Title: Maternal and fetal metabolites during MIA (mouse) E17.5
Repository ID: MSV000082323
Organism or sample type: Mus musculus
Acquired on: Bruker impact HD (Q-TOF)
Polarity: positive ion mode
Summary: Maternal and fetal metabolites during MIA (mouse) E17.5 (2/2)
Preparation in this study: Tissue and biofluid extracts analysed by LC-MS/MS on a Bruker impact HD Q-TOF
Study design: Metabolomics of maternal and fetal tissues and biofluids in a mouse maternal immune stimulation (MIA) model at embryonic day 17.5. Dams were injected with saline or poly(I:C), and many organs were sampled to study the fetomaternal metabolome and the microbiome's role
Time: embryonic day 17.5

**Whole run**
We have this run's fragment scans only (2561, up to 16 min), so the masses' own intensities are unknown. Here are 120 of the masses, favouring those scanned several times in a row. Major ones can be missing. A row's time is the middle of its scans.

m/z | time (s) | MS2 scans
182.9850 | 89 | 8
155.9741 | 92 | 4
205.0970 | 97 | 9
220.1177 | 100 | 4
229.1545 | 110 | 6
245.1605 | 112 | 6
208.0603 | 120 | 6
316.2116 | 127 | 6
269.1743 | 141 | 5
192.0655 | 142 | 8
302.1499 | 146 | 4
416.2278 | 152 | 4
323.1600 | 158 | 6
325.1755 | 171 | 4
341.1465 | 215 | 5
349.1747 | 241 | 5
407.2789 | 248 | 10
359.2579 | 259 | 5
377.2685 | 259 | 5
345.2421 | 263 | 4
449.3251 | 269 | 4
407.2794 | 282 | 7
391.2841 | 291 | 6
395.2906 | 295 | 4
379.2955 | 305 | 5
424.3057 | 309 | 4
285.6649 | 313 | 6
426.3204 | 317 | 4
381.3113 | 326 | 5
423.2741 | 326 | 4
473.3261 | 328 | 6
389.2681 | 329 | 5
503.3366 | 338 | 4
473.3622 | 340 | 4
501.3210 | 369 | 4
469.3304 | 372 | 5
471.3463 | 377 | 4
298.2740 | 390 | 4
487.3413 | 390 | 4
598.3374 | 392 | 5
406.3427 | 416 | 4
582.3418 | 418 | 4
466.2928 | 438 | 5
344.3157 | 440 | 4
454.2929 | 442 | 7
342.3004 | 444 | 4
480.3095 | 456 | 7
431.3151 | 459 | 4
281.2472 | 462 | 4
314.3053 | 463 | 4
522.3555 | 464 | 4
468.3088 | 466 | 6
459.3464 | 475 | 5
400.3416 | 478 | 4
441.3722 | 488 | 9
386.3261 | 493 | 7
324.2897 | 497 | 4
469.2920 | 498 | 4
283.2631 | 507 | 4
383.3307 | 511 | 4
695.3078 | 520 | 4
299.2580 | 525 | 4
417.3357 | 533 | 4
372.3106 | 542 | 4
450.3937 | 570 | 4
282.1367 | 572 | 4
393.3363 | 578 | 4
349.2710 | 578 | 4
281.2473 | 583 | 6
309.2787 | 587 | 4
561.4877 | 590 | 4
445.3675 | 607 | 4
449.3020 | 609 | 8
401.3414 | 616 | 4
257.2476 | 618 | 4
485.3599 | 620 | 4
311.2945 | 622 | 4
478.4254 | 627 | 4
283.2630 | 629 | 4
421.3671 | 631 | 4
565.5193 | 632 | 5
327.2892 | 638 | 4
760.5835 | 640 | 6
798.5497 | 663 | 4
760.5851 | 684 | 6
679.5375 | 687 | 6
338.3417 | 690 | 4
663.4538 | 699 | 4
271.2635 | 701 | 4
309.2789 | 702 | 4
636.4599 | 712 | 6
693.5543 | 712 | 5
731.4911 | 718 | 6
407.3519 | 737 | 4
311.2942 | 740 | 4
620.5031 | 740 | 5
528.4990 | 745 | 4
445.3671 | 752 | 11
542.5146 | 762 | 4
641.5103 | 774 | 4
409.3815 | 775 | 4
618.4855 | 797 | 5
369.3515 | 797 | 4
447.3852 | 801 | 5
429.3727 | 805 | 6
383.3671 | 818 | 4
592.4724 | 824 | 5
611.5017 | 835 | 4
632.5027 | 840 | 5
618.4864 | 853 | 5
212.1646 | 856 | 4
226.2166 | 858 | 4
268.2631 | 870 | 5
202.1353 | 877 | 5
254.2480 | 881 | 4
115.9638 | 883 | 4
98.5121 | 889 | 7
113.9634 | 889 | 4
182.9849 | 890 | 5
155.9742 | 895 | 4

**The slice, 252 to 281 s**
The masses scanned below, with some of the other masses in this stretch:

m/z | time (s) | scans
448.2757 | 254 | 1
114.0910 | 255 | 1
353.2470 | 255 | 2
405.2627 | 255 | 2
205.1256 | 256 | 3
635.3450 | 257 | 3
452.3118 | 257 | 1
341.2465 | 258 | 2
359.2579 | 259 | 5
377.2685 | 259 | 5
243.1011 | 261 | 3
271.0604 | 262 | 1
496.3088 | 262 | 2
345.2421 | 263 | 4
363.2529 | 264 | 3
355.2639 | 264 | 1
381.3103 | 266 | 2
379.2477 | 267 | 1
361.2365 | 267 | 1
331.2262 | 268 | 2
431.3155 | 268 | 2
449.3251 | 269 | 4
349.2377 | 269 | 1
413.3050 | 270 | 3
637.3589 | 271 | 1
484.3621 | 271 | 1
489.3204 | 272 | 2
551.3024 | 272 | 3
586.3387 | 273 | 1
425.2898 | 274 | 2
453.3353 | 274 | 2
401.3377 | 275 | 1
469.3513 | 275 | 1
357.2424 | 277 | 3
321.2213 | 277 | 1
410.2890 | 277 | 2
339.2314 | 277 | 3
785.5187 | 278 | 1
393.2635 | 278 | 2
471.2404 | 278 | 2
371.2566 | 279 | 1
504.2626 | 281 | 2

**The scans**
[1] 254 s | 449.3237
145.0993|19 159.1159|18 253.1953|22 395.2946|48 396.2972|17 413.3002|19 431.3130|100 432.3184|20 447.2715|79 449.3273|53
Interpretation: Ion formula probably C27H45O5+. This scan alone may not settle the call.

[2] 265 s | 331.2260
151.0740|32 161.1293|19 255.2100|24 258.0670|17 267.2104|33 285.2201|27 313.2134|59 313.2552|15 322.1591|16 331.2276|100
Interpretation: Ion formula probably C21H31O3+.

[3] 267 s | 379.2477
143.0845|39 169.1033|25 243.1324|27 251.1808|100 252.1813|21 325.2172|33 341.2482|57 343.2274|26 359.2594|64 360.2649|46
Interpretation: Ion C22H35O5+, likely [M+H]+ of C22H34O5; structure open. Much of the strong signal is not assigned to this ion.

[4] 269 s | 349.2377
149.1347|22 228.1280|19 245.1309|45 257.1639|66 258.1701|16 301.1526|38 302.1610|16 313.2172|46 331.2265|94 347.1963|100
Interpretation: Ion formula probably C21H33O4+. Much of the strong signal is not assigned to this ion.

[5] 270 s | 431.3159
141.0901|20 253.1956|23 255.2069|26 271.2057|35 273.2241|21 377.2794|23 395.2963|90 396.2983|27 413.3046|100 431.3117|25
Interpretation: Ion formula C27H43O4+; adduct and structure open.

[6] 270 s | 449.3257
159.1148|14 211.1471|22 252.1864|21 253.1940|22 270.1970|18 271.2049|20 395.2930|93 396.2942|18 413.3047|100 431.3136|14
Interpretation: Ion formula C27H45O5+; adduct and structure open.
Peak formulas, by exact mass:
431.3136: C27H43O4+ loss of H2O
413.3047: C27H41O3+ loss of 2 H2O
395.2930: C27H39O2+ loss of 3 H2O
271.2049: C19H27O+
270.1970: C19H26O+•
211.1471: C16H19+
Structure candidates for C27H46O6 [M+H-H2O]+, most likely first:
CC(CCCC(C)C1C(O)CC2C3C(O)CC4CC(O)CCC4(C)C3CC(O)C21C)C(=O)O (0.10)
not listed (0.90)

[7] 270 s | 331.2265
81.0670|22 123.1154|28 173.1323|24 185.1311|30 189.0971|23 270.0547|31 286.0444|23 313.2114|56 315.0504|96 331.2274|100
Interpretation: Ion formula probably C21H31O3+.

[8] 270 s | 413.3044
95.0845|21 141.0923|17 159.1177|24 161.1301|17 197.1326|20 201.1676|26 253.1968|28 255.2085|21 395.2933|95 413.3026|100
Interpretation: Ion formula C27H41O3+; adduct and structure open.

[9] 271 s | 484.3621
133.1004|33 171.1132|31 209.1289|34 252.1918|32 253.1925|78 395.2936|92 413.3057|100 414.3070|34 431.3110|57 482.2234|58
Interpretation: Ion formula probably C27H50NO6+. Much of the strong signal is not assigned to this ion.

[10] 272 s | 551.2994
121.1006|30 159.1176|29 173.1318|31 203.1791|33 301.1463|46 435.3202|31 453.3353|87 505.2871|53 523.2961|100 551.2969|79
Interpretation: Low-mass fragments fit 173.1318 C13H17+, 121.1006 C9H13+. No formula scored well. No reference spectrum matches.

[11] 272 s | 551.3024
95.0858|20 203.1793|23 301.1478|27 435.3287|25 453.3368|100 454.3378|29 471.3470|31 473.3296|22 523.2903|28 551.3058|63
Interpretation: Ion C30H47O7S+, likely [M+H]+ of C30H46O7S; structure open.
Peak formulas, by exact mass:
551.3058: C30H47O7S+ precursor
471.3470: C30H47O4+ loss of SO3
453.3368: C30H45O3+ loss of H2O4S
435.3287: C27H47O2S+
203.1793: C15H23+
95.0858: C7H11+

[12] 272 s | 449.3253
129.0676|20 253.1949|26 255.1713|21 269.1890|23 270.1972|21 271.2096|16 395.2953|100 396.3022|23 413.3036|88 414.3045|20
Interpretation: Ion formula C27H45O5+; adduct and structure open.

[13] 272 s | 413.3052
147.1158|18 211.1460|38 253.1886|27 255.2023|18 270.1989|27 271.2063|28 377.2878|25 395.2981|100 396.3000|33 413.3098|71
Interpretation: No formula scored well. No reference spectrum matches.

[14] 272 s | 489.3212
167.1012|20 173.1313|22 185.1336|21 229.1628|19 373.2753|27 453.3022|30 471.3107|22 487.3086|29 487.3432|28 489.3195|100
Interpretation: Ion formula probably C29H45O6+.

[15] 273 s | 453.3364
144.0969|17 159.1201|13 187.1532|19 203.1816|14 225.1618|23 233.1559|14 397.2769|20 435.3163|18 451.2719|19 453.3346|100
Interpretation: Ion formula probably C30H45O3+.

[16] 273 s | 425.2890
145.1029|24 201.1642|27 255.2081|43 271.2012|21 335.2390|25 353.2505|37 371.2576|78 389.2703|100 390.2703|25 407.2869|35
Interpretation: Ion C24H41O6+, likely [M+H]+ of C24H40O6; structure open.

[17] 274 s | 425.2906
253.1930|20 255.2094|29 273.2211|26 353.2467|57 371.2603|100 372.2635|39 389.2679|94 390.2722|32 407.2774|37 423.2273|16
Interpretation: Ion formula probably C24H41O6+.

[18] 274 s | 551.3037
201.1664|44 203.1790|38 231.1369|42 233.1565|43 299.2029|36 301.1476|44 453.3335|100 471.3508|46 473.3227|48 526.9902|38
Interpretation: Ion formula probably C30H47O7S+.

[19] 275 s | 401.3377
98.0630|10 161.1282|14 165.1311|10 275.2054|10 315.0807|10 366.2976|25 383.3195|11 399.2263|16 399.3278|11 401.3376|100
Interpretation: Low-mass fragments fit 161.1282 C7H17N2O2+. No formula scored well. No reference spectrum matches.

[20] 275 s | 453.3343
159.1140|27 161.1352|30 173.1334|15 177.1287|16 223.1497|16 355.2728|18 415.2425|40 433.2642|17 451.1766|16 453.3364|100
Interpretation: Ion formula probably C30H45O3+. This scan alone may not settle the call. Much of the strong signal is not assigned to this ion.

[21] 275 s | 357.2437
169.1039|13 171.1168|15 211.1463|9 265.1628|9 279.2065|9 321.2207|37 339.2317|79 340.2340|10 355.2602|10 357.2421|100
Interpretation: Ion formula probably C23H33O3+. This scan alone may not settle the call.
Peak formulas, by exact mass:
357.2421: C23H33O3+ precursor
339.2317: C23H31O2+ loss of H2O
321.2207: C23H29O+ loss of 2 H2O
171.1168: C13H15+
Structure candidates, most likely first:
Digitoxigenin, CC12CCC(O)CC1CCC1C2CCC2(C)C(C3=CC(=O)OC3)CCC12O as [M+H-H2O]+ (0.08)
3-Methoxypregna-3,5-diene-21,17alpha-carbolactone, COC1=CC2=CCC3C(CCC4(C)C3CCC43CCC(=O)O3)C2(C)CC1 as [M+H]+ (0.04)
beta-Anhydroepidigitoxigenin, CC12CCC3C(CCC4CC(O)CCC43C)C1=CCC2C1=CC(=O)OC1 as [M+H]+ (0.04)
not listed (0.84)

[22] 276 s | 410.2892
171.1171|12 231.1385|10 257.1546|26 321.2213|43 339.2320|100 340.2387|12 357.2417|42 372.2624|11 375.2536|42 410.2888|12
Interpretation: Ion C23H40NO5+, likely [M+NH4]+ of C23H36O5; structure open.
Peak formulas, by exact mass:
410.2888: C23H40NO5+ precursor
375.2536: C23H35O4+ loss of H2O + NH3
357.2417: C23H33O3+ loss of 2 H2O + NH3
340.2387: C23H32O2+•
339.2320: C23H31O2+
321.2213: C23H29O+
171.1171: C13H15+
Structure candidates for C23H36O5 [M+NH4]+, most likely first:
CC(CC(=O)O)C1CCC2C3C(=O)CC4CC(O)CCC4(C)C3CC(O)C12C (0.48)
CC12CCC(O)CC1CC(=O)C1C2CC(O)C2(C)C(CCCC(=O)O)CCC12 (0.05)
CC(CCC(=O)O)C1CCC2C3C(O)CC4CC(O)CCC4(C)C3CC3OC312 (0.04)
not listed (0.43)

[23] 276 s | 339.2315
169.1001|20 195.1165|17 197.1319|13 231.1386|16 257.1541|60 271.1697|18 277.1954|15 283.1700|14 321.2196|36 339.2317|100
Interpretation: Ion formula probably C23H31O2+.
Peak formulas, by exact mass:
339.2317: C23H31O2+ precursor
283.1700: C19H23O2+ loss of C4H8
277.1954: C21H25+ loss of C2H6O2
271.1697: C18H23O2+ loss of C5H8
257.1541: C17H21O2+ loss of C6H10
231.1386: C15H19O2+
197.1319: C15H17+
195.1165: C15H15+
169.1001: C13H13+

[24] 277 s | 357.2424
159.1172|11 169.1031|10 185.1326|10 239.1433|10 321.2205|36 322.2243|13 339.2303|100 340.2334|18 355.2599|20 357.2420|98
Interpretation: Appears at about the same time as scan 22, and the two masses fit one molecule, C23H36O5, as [M+NH4]+ there and [M+H-2H2O]+ here. The ion is then C23H33O3+.
Peak formulas, by exact mass:
357.2420: C23H33O3+ precursor
339.2303: C23H31O2+ loss of H2O
321.2205: C23H29O+ loss of 2 H2O
239.1433: C17H19O+
185.1326: C14H17+
159.1172: C12H15+
Structure candidates, most likely first:
Digitoxigenin, CC12CCC(O)CC1CCC1C2CCC2(C)C(C3=CC(=O)OC3)CCC12O as [M+H-H2O]+ (0.08)
3-Methoxypregna-3,5-diene-21,17alpha-carbolactone, COC1=CC2=CCC3C(CCC4(C)C3CCC43CCC(=O)O3)C2(C)CC1 as [M+H]+ (0.04)
beta-Anhydroepidigitoxigenin, CC12CCC3C(CCC4CC(O)CCC43C)C1=CCC2C1=CC(=O)OC1 as [M+H]+ (0.04)
not listed (0.84)

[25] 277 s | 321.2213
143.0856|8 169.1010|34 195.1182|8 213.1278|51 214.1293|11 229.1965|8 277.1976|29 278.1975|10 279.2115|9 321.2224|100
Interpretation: Mass differences fit C2H2O to 279.2115. Low-mass fragments fit 169.1010 C13H13+, 143.0856 C11H11+. No formula scored well. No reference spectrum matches.

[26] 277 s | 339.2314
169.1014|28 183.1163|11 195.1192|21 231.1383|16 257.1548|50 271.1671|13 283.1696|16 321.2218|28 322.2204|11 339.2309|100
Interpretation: Ion formula probably C23H31O2+.

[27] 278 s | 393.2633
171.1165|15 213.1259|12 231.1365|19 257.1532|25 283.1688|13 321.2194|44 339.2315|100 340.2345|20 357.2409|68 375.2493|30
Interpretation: Elutes with scan 22, and the two masses fit one molecule, C23H36O5, as [M+NH4]+ there and [M+H]+ here. The ion is then C23H37O5+.

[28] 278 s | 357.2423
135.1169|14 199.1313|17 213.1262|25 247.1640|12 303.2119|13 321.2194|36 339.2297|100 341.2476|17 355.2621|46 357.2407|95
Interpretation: Appears at about the same time as scan 22, and together they fit one molecule, C23H36O5, as [M+NH4]+ there and [M+H-2H2O]+ here. The ion is then C23H33O3+.

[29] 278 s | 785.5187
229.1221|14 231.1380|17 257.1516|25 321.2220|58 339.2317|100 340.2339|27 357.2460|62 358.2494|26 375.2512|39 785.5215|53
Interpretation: Appears at about the same time as scan 22, and together they fit one molecule, C23H36O5, as [M+NH4]+ there and [2M+H]+ here. The ion is then C46H73O10+.
Peak formulas, by exact mass:
785.5215: C46H73O10+ precursor
339.2317: C23H31O2+
321.2220: C23H29O+
231.1380: C15H19O2+
229.1221: C15H17O2+

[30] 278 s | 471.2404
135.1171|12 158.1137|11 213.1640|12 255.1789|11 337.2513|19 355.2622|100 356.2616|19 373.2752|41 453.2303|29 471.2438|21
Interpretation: Ion formula probably C24H39O7S+.

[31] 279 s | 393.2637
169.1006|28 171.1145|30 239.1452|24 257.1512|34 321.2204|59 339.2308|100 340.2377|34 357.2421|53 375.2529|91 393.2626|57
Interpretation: Elutes with scan 22, and together they fit one molecule, C23H36O5, as [M+NH4]+ there and [M+H]+ here. So this ion is probably C23H37O5+.
Peak formulas, by exact mass:
393.2626: C23H37O5+ precursor
375.2529: C23H35O4+ loss of H2O
357.2421: C23H33O3+ loss of 2 H2O
339.2308: C23H31O2+ loss of 3 H2O
321.2204: C23H29O+
169.1006: C13H13+
Structure candidates for C23H36O5 [M+H]+, most likely first:
CC(CC(=O)O)C1CCC2C3C(=O)CC4CC(O)CCC4(C)C3CC(O)C12C (0.40)
20,22-dihydrodigoxigenin, CC12CCC(O)CC1CCC1C2CC(O)C2(C)C(C3COC(=O)C3)CCC12O (0.06)
not listed (0.54)

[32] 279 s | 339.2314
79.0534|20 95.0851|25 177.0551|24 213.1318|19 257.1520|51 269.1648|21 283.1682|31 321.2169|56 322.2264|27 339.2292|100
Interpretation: Mass differences fit C4H8 to 283.1682. Low-mass fragments fit 95.0851 C7H11+. No formula scored well. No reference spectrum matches.

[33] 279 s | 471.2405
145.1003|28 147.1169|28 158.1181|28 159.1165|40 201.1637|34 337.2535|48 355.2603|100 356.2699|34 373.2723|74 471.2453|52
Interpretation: Low-mass fragments fit 159.1165 C12H15+, 147.1169 C11H15+. No formula scored well. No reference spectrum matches.

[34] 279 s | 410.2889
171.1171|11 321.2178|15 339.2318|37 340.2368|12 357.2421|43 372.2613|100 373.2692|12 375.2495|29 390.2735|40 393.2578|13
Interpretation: Ion formula C23H40NO5+; adduct and structure open. This scan alone may not settle the call. Much of the strong signal is not assigned to this ion.

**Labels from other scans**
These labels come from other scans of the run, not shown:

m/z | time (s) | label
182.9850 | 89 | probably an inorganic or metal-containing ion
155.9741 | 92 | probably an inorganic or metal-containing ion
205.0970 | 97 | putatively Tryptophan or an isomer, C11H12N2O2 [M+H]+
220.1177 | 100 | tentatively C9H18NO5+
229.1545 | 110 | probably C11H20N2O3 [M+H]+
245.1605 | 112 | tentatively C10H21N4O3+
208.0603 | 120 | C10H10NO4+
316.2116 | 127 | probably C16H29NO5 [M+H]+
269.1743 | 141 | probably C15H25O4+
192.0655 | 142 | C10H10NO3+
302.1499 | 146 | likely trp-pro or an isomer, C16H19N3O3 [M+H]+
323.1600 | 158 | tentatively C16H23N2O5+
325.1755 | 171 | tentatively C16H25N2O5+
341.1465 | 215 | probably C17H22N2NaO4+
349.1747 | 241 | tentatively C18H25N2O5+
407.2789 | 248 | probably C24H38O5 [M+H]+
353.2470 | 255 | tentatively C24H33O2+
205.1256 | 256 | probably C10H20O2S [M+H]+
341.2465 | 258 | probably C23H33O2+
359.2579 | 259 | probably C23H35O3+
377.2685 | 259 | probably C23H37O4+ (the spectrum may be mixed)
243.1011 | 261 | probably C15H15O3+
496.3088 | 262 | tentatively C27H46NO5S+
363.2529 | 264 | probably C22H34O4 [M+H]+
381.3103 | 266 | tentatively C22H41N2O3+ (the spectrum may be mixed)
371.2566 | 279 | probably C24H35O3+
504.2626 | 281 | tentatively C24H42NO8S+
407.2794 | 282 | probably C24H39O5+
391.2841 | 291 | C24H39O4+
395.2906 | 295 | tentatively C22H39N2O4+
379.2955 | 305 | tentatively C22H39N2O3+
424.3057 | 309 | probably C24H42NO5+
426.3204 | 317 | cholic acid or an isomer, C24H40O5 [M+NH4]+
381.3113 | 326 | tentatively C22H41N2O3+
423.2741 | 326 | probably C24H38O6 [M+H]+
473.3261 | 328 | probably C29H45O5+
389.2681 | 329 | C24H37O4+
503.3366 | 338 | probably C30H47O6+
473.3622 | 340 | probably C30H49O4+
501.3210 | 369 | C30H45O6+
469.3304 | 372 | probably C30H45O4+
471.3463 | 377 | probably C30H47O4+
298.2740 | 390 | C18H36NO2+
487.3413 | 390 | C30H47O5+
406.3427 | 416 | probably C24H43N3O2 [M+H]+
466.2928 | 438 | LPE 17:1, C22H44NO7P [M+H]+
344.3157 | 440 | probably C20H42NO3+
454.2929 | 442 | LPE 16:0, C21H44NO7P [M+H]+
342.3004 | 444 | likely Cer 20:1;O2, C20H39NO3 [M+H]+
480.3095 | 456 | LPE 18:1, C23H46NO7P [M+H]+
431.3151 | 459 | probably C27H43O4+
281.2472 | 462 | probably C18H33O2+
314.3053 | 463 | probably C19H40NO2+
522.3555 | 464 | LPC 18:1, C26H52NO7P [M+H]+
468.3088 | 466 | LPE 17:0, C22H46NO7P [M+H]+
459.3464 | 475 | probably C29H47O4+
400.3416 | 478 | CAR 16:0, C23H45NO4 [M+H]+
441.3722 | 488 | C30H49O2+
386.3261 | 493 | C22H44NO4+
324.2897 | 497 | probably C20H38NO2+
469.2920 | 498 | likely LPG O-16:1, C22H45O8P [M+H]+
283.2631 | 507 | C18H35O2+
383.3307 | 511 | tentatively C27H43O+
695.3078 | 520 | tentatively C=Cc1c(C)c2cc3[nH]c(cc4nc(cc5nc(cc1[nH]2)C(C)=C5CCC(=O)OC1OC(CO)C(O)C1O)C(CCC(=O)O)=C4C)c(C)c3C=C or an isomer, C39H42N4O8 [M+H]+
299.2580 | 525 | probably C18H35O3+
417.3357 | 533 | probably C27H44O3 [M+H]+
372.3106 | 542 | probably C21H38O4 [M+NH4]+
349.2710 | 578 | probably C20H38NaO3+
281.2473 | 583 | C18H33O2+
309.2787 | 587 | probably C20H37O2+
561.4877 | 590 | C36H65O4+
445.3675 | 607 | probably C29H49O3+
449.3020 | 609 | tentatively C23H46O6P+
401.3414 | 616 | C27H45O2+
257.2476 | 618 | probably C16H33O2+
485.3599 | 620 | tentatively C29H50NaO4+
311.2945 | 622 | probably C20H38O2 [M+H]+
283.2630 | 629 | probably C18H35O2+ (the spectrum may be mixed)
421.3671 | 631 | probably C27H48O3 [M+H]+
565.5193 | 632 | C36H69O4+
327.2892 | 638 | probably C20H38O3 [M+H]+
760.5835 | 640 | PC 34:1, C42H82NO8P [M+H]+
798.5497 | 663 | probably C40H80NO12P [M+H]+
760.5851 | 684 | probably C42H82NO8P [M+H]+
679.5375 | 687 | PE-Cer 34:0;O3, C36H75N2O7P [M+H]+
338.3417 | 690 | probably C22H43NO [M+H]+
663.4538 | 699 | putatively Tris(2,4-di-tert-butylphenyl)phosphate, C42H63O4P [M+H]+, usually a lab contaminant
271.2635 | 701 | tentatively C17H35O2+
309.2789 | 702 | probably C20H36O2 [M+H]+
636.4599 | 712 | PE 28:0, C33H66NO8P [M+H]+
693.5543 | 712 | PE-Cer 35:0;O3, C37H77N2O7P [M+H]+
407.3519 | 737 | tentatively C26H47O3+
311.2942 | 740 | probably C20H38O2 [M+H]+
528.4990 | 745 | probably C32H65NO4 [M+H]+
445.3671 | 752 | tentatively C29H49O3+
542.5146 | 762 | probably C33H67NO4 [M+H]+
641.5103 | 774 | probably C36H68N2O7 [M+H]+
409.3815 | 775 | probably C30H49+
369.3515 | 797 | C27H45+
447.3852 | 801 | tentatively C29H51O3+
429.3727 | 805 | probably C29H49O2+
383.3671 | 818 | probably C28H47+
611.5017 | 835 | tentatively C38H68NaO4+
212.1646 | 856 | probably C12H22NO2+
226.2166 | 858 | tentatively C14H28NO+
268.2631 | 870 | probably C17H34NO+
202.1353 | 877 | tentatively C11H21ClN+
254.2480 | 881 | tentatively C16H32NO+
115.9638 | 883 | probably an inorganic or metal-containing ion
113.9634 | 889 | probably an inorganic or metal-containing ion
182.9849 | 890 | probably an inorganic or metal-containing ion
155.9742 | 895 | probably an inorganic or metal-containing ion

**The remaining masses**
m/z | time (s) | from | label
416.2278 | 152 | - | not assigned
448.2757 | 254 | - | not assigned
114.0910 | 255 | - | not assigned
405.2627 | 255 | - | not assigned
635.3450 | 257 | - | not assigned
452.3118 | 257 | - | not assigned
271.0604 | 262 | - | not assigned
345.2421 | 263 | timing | probably [M+H-H2O]+ of the molecule that gives 363.2529 (C22H34O4)
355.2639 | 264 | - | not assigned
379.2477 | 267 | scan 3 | probably C22H34O5 [M+H]+ (the spectrum may be mixed)
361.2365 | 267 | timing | probably [M+H-H2O]+ of the molecule that gives 379.2477 (C22H34O5)
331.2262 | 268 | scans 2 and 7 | tentatively C21H31O3+
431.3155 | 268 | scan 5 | probably C27H43O4+
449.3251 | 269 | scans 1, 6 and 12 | tentatively C27H45O5+
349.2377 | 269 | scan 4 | tentatively C21H33O4+ (the spectrum may be mixed)
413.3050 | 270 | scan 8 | probably C27H41O3+
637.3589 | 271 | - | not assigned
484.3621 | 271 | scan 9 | tentatively C27H50NO6+ (the spectrum may be mixed)
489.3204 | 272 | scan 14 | tentatively C29H45O6+
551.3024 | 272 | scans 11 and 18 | probably C30H46O7S [M+H]+
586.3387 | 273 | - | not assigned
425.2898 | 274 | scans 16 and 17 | probably C24H40O6 [M+H]+
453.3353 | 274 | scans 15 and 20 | tentatively C30H45O3+
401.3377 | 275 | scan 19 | not assigned
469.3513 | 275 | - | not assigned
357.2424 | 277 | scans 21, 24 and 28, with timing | probably [M+H-2H2O]+ of the molecule that gives 393.2635 (C23H36O5)
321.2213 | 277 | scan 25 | not assigned
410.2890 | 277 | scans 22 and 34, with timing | probably [M+NH4]+ of the molecule that gives 393.2635 (C23H36O5)
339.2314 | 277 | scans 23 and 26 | tentatively C23H31O2+
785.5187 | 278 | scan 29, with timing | probably [2M+H]+ of the molecule that gives 393.2635 (C23H36O5)
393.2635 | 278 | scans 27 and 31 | probably C23H36O5 [M+H]+
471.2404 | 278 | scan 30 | tentatively C24H39O7S+
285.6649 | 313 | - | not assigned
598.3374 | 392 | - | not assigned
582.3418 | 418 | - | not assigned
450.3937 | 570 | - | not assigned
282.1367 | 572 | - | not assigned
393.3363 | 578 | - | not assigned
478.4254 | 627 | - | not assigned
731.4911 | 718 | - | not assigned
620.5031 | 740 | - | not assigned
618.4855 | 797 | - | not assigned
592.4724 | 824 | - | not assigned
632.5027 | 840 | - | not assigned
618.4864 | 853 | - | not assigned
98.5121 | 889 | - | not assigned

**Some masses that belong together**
- At 264 s, 2 masses probably come from one molecule, C22H34O4: 363.2529 [M+H]+ and 345.2421 [M+H-H2O]+.
- At 267 s, 2 masses probably come from one molecule, C22H34O5: 379.2477 [M+H]+ and 361.2365 [M+H-H2O]+.
- At 278 s, 4 masses probably come from one molecule, C23H36O5: 393.2635 [M+H]+, 410.2890 [M+NH4]+, 357.2424 [M+H-2H2O]+ and 785.5187 [2M+H]+.